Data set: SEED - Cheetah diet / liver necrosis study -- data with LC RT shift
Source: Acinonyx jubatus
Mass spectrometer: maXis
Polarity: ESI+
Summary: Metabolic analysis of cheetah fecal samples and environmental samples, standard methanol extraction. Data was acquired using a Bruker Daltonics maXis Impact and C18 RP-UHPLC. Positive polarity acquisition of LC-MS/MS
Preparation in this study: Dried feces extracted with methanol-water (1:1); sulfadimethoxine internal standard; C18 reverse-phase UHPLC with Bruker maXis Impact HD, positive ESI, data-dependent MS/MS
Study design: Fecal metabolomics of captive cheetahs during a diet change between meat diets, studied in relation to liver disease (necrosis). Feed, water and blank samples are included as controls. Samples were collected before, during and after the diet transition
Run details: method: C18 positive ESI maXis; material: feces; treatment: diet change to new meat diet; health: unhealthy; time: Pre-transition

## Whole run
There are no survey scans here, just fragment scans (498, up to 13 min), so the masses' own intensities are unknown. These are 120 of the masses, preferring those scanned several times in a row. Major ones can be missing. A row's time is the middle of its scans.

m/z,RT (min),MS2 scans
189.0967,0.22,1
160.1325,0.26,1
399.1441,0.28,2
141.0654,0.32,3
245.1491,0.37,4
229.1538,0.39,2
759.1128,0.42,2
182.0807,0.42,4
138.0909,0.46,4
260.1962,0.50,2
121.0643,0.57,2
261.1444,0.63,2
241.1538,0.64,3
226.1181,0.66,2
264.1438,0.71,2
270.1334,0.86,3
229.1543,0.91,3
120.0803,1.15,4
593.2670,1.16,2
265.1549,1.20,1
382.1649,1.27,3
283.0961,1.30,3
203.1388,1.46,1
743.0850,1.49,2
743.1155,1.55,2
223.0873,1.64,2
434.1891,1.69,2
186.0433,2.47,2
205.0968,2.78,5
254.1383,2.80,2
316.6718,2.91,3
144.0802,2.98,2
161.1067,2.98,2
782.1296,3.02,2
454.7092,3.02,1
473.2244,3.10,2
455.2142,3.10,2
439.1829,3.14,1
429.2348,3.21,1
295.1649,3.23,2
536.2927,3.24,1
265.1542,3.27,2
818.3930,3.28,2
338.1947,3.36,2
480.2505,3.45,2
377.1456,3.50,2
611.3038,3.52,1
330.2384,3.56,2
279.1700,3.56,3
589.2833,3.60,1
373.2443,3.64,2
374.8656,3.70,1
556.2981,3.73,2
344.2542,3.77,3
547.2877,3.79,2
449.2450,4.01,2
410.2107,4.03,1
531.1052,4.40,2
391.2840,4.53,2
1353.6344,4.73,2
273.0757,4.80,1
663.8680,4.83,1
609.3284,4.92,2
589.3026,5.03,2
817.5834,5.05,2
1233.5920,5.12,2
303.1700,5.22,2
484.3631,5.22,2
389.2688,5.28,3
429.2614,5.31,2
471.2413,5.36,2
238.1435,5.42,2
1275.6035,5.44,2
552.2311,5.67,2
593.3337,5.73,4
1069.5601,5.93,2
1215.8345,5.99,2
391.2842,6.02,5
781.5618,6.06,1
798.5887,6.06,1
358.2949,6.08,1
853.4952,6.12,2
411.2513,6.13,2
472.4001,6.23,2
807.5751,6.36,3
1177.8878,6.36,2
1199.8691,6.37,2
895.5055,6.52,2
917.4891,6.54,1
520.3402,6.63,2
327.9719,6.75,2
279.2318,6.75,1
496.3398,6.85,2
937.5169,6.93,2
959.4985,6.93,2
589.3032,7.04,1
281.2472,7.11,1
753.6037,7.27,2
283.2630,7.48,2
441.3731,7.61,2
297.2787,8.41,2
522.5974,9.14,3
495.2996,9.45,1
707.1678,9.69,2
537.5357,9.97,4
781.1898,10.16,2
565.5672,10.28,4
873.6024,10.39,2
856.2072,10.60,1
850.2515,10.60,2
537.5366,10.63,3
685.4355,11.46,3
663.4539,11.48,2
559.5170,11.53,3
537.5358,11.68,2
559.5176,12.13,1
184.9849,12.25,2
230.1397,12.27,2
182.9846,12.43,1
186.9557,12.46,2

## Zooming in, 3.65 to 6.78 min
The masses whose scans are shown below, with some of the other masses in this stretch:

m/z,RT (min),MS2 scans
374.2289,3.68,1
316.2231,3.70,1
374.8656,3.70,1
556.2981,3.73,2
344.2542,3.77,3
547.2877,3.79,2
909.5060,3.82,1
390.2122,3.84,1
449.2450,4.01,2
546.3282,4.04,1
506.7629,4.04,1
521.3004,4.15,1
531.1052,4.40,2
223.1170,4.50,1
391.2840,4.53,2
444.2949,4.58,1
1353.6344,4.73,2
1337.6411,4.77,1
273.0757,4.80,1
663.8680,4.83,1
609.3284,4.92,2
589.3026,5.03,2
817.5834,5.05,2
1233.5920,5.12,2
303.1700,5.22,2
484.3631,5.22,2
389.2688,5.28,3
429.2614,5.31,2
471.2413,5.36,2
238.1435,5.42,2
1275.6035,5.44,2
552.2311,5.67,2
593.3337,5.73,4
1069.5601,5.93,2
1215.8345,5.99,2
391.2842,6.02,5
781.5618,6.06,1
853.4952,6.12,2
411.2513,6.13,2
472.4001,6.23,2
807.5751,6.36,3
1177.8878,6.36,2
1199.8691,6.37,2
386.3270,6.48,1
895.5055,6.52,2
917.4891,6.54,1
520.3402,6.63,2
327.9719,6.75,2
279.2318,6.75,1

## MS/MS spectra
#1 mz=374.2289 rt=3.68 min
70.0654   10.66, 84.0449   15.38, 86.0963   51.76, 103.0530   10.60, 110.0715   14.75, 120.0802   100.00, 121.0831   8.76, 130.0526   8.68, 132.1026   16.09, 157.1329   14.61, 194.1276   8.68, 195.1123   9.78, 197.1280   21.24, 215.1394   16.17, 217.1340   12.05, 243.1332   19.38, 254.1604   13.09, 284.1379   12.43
Tentative composition C17H32N3O6+. A better scan would help confirm this. Estimated probability 0.78.
Peaks: 70.0654 = C4H8N+ | 84.0449 = C4H6NO+ | 86.0963 = C5H12N+ | 110.0715 = C5H8N3+ | 120.0802 = C8H10N+ | 157.1329 = C8H17N2O+ | 194.1276 = C10H16N3O+ | 195.1123 = C10H15N2O2+ | 197.1280 = C10H17N2O2+ | 215.1394 = C10H19N2O3+ | 243.1332 = C11H19N2O4+ | 254.1604 = C10H24NO6+
Structure candidates for C17H31N3O6 [M+H]+, most likely first: Ile-Glu-Ile, CCC(C)C(N)C(=O)NC(CCC(=O)O)C(=O)NC(C(=O)O)C(C)CC: 6% | Leu-Glu-Ile, CCC(C)C(NC(=O)C(CCC(=O)O)NC(=O)C(N)CC(C)C)C(=O)O: 6% | Leu-Glu-Leu, CC(C)CC(N)C(=O)NC(CCC(=O)O)C(=O)NC(CC(C)C)C(=O)O: 5% | Ile-Glu-Leu, CCC(C)C(N)C(=O)NC(CCC(=O)O)C(=O)NC(CC(C)C)C(=O)O: 4% | not listed: 79%

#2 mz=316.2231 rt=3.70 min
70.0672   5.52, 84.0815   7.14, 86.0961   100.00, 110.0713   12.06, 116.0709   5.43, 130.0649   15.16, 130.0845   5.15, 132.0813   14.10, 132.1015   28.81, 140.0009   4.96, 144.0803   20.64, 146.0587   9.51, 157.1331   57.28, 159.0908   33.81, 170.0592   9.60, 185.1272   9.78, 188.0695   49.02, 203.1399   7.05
Ion C15H30N3O4+, likely [M+H]+ of C15H29N3O4; structure open. Estimated probability 0.95.
Peaks: 84.0815 = C5H10N+ | 86.0961 = C5H12N+ | 110.0713 = C5H8N3+ | 116.0709 = C5H10NO2+ | 130.0649 = C9H8N+ | 132.0813 = C9H10N+ | 132.1015 = C6H14NO2+ | 144.0803 = C10H10N+ | 146.0587 = C9H8NO+ | 157.1331 = C8H17N2O+ | 159.0908 = C10H11N2+ | 170.0592 = C11H8NO+ | 185.1272 = C9H17N2O2+
Structure candidates for C15H29N3O4 [M+H]+, most likely first: Leu-Ala-Leu, CC(C)CC(N)C(=O)NC(C)C(=O)NC(CC(C)C)C(=O)O: 13% | Leu-Ala-Ile, CCC(C)C(NC(=O)C(C)NC(=O)C(N)CC(C)C)C(=O)O: 4% | Ile-Ala-Leu, CCC(C)C(N)C(=O)NC(C)C(=O)NC(CC(C)C)C(=O)O: 4% | Ile-Ala-Ile, CCC(C)C(N)C(=O)NC(C)C(=O)NC(C(=O)O)C(C)CC: 3% | not listed: 76%

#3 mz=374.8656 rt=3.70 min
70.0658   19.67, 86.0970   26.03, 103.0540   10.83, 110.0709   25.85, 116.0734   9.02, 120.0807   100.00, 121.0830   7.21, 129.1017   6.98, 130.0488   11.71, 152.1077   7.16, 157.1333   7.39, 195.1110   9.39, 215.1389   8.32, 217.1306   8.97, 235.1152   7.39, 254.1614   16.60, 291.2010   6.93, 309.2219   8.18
Low-mass fragments fit 157.1333 C8H17N2O+, 130.0488 C5H8NO3+, 120.0807 C8H10N+, 110.0709 C5H8N3+, 103.0540 C8H7+, 86.0970 C5H12N+, 70.0658 C4H8N+. Often a marker: 120.0807 (phenylalanine immonium), 110.0709 (histidine immonium), 86.0970 (leucine or isoleucine immonium); isomers are possible. No formula scored well. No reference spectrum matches.

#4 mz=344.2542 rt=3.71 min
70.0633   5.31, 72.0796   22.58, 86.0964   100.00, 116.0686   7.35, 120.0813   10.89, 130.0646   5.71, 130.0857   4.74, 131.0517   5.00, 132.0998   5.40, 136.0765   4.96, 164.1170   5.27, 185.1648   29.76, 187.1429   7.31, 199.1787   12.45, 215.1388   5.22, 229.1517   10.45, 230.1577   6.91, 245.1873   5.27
Ion C17H34N3O4+, likely [M+H]+ of C17H33N3O4; structure open. Estimated probability 0.93.
Peaks: 72.0796 = C4H10N+ | 86.0964 = C5H12N+ | 120.0813 = C8H10N+ | 130.0646 = C9H8N+ | 130.0857 = C6H12NO2+ | 164.1170 = C9H14N3+ | 185.1648 = C10H21N2O+ | 187.1429 = C9H19N2O2+ | 215.1388 = C10H19N2O3+
Structure candidates for C17H33N3O4 [M+H]+, most likely first: Val-Ile-Ile, CCC(C)C(NC(=O)C(NC(=O)C(N)C(C)C)C(C)CC)C(=O)O: 6% | Val-Ile-Leu, CCC(C)C(NC(=O)C(N)C(C)C)C(=O)NC(CC(C)C)C(=O)O: 4% | Val-Leu-Ile, CCC(C)C(NC(=O)C(CC(C)C)NC(=O)C(N)C(C)C)C(=O)O: 3% | not listed: 87%

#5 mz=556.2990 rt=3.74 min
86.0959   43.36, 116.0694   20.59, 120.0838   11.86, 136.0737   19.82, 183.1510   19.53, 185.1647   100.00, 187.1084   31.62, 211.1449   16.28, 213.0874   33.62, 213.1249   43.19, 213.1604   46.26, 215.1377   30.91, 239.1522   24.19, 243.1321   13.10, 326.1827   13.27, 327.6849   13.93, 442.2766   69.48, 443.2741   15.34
Ion C25H42N5O9+, likely [M+H]+ of C25H41N5O9; structure open. A better scan would help confirm this. Estimated probability 0.92.
Peaks: 86.0959 = C5H12N+ | 116.0694 = C5H10NO2+ | 185.1647 = C10H21N2O+ | 213.0874 = C9H13N2O4+ | 213.1249 = C13H15N3+• | 213.1604 = C11H21N2O2+ | 215.1377 = C10H19N2O3+ | 239.1522 = C13H21NO3+• | 443.2741 = C22H39N2O7+
Structure candidates for C25H41N5O9 [M+H]+, most likely first: CC(=O)NC(C(=O)NC(C(=O)NC(C(=O)N1CCCC1C(=O)N1CCCC1C(=O)O)C(C)C)C(C)O)C(C)O (in silico): 19% | not listed: 81%

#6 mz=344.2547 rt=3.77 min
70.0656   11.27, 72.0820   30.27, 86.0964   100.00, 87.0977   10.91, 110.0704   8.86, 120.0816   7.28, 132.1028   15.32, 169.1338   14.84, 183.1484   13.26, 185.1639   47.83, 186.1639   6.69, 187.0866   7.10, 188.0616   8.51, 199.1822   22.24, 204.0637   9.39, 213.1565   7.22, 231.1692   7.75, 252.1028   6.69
Tentatively Leu-Ile-Val, CCC(C)C(NC(=O)C(N)CC(C)C)C(=O)NC(C(=O)O)C(C)C or a related isomer (C17H33N3O4, [M+H]+). Estimated probability 0.51.
Peaks: 70.0656 = C4H8N+ | 86.0964 = C5H12N+ | 110.0704 = C5H8N3+ | 169.1338 = C9H17N2O+ | 183.1484 = C10H19N2O+ | 185.1639 = C10H21N2O+ | 187.0866 = C11H11N2O+ | 231.1692 = C11H23N2O3+

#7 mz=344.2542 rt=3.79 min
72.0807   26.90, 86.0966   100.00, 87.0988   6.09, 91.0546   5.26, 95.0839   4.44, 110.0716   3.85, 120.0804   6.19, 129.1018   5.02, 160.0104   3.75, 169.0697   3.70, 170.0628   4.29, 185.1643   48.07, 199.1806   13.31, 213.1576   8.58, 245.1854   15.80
Ion C17H34N3O4+, likely [M+H]+ of C17H33N3O4; structure open. Estimated probability 0.97.
Peaks: 72.0807 = C4H10N+ | 86.0966 = C5H12N+ | 91.0546 = C7H7+ | 120.0804 = C8H10N+ | 129.1018 = C6H13N2O+ | 185.1643 = C10H21N2O+ | 199.1806 = C11H23N2O+ | 245.1854 = C12H25N2O3+
Structure candidates for C17H33N3O4 [M+H]+, most likely first: Val-Ile-Ile, CCC(C)C(NC(=O)C(NC(=O)C(N)C(C)C)C(C)CC)C(=O)O: 6% | Val-Ile-Leu, CCC(C)C(NC(=O)C(N)C(C)C)C(=O)NC(CC(C)C)C(=O)O: 4% | Val-Leu-Ile, CCC(C)C(NC(=O)C(CC(C)C)NC(=O)C(N)C(C)C)C(=O)O: 3% | not listed: 87%

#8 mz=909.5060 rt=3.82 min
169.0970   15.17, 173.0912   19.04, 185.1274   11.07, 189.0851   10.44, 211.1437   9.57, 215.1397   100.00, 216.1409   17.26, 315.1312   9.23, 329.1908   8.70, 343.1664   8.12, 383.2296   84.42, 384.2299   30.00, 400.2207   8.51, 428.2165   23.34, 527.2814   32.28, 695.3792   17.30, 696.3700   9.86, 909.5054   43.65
Low-mass fragments fit 173.0912 C7H13N2O3+. No formula scored well. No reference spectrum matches.

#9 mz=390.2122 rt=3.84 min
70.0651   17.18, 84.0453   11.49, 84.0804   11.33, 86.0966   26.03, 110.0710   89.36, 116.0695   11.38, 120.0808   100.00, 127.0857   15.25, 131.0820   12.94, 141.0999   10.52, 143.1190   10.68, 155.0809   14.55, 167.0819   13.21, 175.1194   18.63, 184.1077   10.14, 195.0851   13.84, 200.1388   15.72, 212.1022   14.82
Low-mass fragments fit 120.0808 C8H10N+, 116.0695 C5H10NO2+, 86.0966 C5H12N+, 84.0804 C5H10N+, 70.0651 C4H8N+. Often a marker: 120.0808 (phenylalanine immonium), 86.0966 (leucine or isoleucine immonium), 70.0651 (proline immonium); isomers are possible. No formula scored well. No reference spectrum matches.

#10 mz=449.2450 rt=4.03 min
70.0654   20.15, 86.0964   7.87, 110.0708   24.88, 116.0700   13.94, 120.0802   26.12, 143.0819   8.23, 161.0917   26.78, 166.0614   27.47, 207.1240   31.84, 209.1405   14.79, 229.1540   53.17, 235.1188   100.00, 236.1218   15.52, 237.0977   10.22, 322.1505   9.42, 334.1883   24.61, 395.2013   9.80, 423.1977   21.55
Likely magnesium adduct ion: MgC17H37N4O8+. Estimated probability 0.81.

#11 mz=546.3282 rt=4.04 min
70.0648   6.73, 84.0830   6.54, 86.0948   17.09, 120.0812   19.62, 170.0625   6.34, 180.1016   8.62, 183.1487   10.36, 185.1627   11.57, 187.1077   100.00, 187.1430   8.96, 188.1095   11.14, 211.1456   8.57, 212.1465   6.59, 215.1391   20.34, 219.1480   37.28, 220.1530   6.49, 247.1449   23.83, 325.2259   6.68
Tentative composition C28H44N5O6+. Estimated probability 0.75.
Peaks: 70.0648 = C4H8N+ | 120.0812 = C8H10N+ | 180.1016 = C10H14NO2+ | 183.1487 = C10H19N2O+ | 187.1077 = C8H15N2O3+ | 187.1430 = C9H19N2O2+ | 215.1391 = C10H19N2O3+ | 219.1480 = C13H19N2O+ | 247.1449 = C14H19N2O2+ | 325.2259 = C21H29N2O+

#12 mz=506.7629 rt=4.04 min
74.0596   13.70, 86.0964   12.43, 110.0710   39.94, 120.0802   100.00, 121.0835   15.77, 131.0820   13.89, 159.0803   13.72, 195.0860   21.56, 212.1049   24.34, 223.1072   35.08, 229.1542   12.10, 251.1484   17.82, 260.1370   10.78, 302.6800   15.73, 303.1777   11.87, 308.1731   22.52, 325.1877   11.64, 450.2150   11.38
Low-mass fragments fit 120.0802 C8H10N+, 86.0964 C5H12N+, 74.0596 C3H8NO+. Often a marker: 120.0802 (phenylalanine immonium); isomers are possible. No formula scored well. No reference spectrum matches.

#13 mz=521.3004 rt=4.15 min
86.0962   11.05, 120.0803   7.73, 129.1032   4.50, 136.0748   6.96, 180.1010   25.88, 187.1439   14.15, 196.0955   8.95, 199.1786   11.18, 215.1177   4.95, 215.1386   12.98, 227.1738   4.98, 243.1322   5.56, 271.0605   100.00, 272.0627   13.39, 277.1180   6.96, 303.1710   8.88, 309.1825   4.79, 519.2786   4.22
Low-mass fragments fit 120.0803 C8H10N+, 86.0962 C5H12N+. Tentative formulas, best first: C31H41N2O5+ 0.31. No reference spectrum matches.

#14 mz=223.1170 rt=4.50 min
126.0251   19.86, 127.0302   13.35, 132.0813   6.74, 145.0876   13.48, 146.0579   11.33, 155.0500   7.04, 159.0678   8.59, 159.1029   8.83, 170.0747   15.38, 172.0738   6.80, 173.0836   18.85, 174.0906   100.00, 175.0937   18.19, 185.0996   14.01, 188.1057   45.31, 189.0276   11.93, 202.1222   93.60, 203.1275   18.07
No formula scored well. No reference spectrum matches.

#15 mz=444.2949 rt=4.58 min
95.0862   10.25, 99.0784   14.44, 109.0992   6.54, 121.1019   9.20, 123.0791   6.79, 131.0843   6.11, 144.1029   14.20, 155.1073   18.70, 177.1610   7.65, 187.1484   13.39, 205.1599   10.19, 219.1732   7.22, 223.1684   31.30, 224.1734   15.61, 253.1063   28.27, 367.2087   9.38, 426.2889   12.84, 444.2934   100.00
Low-mass fragments fit 131.0843 C10H11+, 95.0862 C7H11+. No formula scored well. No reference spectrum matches.

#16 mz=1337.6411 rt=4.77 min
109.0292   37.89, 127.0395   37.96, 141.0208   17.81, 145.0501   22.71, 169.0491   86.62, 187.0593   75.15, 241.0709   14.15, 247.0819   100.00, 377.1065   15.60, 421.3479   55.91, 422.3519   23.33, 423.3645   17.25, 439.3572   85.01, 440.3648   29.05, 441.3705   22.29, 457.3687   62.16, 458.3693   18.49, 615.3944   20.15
Ion C63H101O30+, likely [M+H]+ of C63H100O30; structure open. Estimated probability 0.85.
Peaks: 127.0395 = C6H7O3+ | 145.0501 = C6H9O4+ | 169.0491 = C8H9O4+ | 187.0593 = C8H11O5+ | 241.0709 = C11H13O6+ | 247.0819 = C10H15O7+ | 377.1065 = C15H21O11+ | 421.3479 = C30H45O+ | 439.3572 = C30H47O2+ | 440.3648 = C30H48O2+• | 441.3705 = C30H49O2+ | 457.3687 = C30H49O3+

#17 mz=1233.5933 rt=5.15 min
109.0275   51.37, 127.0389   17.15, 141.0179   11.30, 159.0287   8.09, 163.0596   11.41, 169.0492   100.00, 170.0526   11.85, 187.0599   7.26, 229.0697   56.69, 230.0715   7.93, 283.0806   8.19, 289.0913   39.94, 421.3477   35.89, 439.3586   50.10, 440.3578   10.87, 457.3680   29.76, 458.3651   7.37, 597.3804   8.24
Ion C59H93O27+, likely [M+H]+ of C59H92O27; structure open. Estimated probability 0.90. Likely class: Organooxygen compounds.
Peaks: 109.0275 = C6H5O2+ | 127.0389 = C6H7O3+ | 141.0179 = C6H5O4+ | 159.0287 = C6H7O5+ | 163.0596 = C6H11O5+ | 169.0492 = C8H9O4+ | 187.0599 = C8H11O5+ | 229.0697 = C10H13O6+ | 283.0806 = C13H15O7+ | 289.0913 = C12H17O8+ | 421.3477 = C30H45O+ | 439.3586 = C30H47O2+ | 457.3680 = C30H49O3+
Structure candidates for C59H92O27 [M+H]+, most likely first: CC(=O)OCC1OC(OC2C(O)COC(OC3C(O)C(C)(C)CC4C5=CCC6C7(C)CCC(OC8OC(C(=O)O)C(O)C(O)C8OC8OC(CO)C(O)C(O)C8O)C(C)(CO)C7CCC6(C)C5(C)CCC43C)C2O)C(O)C(OC(C)=O)C1OC(C)=O (in silico): 12% | CC(=O)OCC1OC(OC2C(O)COC(OC3C(O)C(C)(C)CC4C5=CCC6C7(C)CCC(OC8OC(C(=O)O)C(O)C(O)C8OC8OC(CO)C(O)C(O)C8O)C(C)(CO)C7CCC6(C)C5(C)CCC43C)C2O)C(OC(C)=O)C(OC(C)=O)C1O (in silico): 5% | not listed: 83%

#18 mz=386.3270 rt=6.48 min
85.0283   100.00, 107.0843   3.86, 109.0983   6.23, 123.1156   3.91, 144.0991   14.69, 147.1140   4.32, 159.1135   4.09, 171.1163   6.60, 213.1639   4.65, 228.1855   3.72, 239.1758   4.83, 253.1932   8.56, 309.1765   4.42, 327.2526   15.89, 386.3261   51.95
Tentative composition C22H44NO4+. A better scan would help confirm this. Estimated probability 0.78.
Peaks: 85.0283 = C4H5O2+ | 171.1163 = C13H15+ | 327.2526 = C19H35O4+ | 386.3261 = C22H44NO4+ (precursor)

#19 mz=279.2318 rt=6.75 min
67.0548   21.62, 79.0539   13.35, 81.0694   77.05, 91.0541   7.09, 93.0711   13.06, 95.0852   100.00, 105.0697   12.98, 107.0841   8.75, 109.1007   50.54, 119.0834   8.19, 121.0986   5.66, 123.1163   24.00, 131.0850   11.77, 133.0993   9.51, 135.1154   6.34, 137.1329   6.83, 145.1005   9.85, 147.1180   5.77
Probably FA 18:3, C18H30O2, as [M+H]+. Estimated probability 0.82.
Peaks: 67.0548 = C5H7+ | 79.0539 = C6H7+ | 81.0694 = C6H9+ | 91.0541 = C7H7+ | 95.0852 = C7H11+ | 105.0697 = C8H9+ | 109.1007 = C8H13+ | 123.1163 = C9H15+ | 131.0850 = C10H11+ | 137.1329 = C10H17+ | 145.1005 = C11H13+

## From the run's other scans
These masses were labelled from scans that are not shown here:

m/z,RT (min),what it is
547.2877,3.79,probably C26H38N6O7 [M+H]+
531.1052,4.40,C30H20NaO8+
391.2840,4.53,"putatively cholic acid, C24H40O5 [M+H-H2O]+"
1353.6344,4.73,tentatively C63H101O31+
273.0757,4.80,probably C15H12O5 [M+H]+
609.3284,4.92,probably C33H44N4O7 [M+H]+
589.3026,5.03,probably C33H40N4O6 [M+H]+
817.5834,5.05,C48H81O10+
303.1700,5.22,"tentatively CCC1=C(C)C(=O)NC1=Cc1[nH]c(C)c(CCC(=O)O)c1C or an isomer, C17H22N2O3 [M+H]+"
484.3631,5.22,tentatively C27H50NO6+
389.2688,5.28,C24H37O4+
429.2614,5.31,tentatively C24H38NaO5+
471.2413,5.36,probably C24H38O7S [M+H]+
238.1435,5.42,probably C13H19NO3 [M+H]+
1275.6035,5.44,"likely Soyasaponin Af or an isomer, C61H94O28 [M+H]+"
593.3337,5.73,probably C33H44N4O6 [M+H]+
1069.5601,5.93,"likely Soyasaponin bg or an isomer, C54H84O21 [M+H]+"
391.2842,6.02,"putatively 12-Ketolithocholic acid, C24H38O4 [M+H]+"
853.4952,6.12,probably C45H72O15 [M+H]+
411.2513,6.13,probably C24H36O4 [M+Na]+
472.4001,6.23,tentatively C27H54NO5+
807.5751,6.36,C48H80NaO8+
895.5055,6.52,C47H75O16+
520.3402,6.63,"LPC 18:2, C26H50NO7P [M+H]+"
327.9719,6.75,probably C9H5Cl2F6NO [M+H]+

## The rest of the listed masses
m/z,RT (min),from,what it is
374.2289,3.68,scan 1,tentatively C17H32N3O6+
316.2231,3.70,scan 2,probably C15H29N3O4 [M+H]+
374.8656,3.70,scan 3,unlabelled
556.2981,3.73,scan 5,probably C25H41N5O9 [M+H]+
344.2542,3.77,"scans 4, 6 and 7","tentatively Leu-Ile-Val or an isomer, C17H33N3O4 [M+H]+"
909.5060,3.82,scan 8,unlabelled
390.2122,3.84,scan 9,unlabelled
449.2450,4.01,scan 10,probably a magnesium adduct ion
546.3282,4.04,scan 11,tentatively C28H44N5O6+
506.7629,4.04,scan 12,unlabelled
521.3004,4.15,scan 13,unlabelled
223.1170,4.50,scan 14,unlabelled
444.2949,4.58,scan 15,unlabelled
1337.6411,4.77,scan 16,probably C63H100O30 [M+H]+
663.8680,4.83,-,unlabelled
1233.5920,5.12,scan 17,probably C59H92O27 [M+H]+
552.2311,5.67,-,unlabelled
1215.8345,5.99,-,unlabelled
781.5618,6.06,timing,probably [2M+H]+ of the molecule that gives 391.2842 (putatively 12-Ketolithocholic acid)
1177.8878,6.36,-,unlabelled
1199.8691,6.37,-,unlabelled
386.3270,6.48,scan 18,tentatively C22H44NO4+
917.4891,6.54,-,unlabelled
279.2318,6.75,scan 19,"likely FA 18:3, C18H30O2 [M+H]+"

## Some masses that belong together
- At 6.02 min, 2 masses probably come from one molecule, putatively 12-Ketolithocholic acid (C24H38O4): 391.2842 [M+H]+ and 781.5618 [2M+H]+.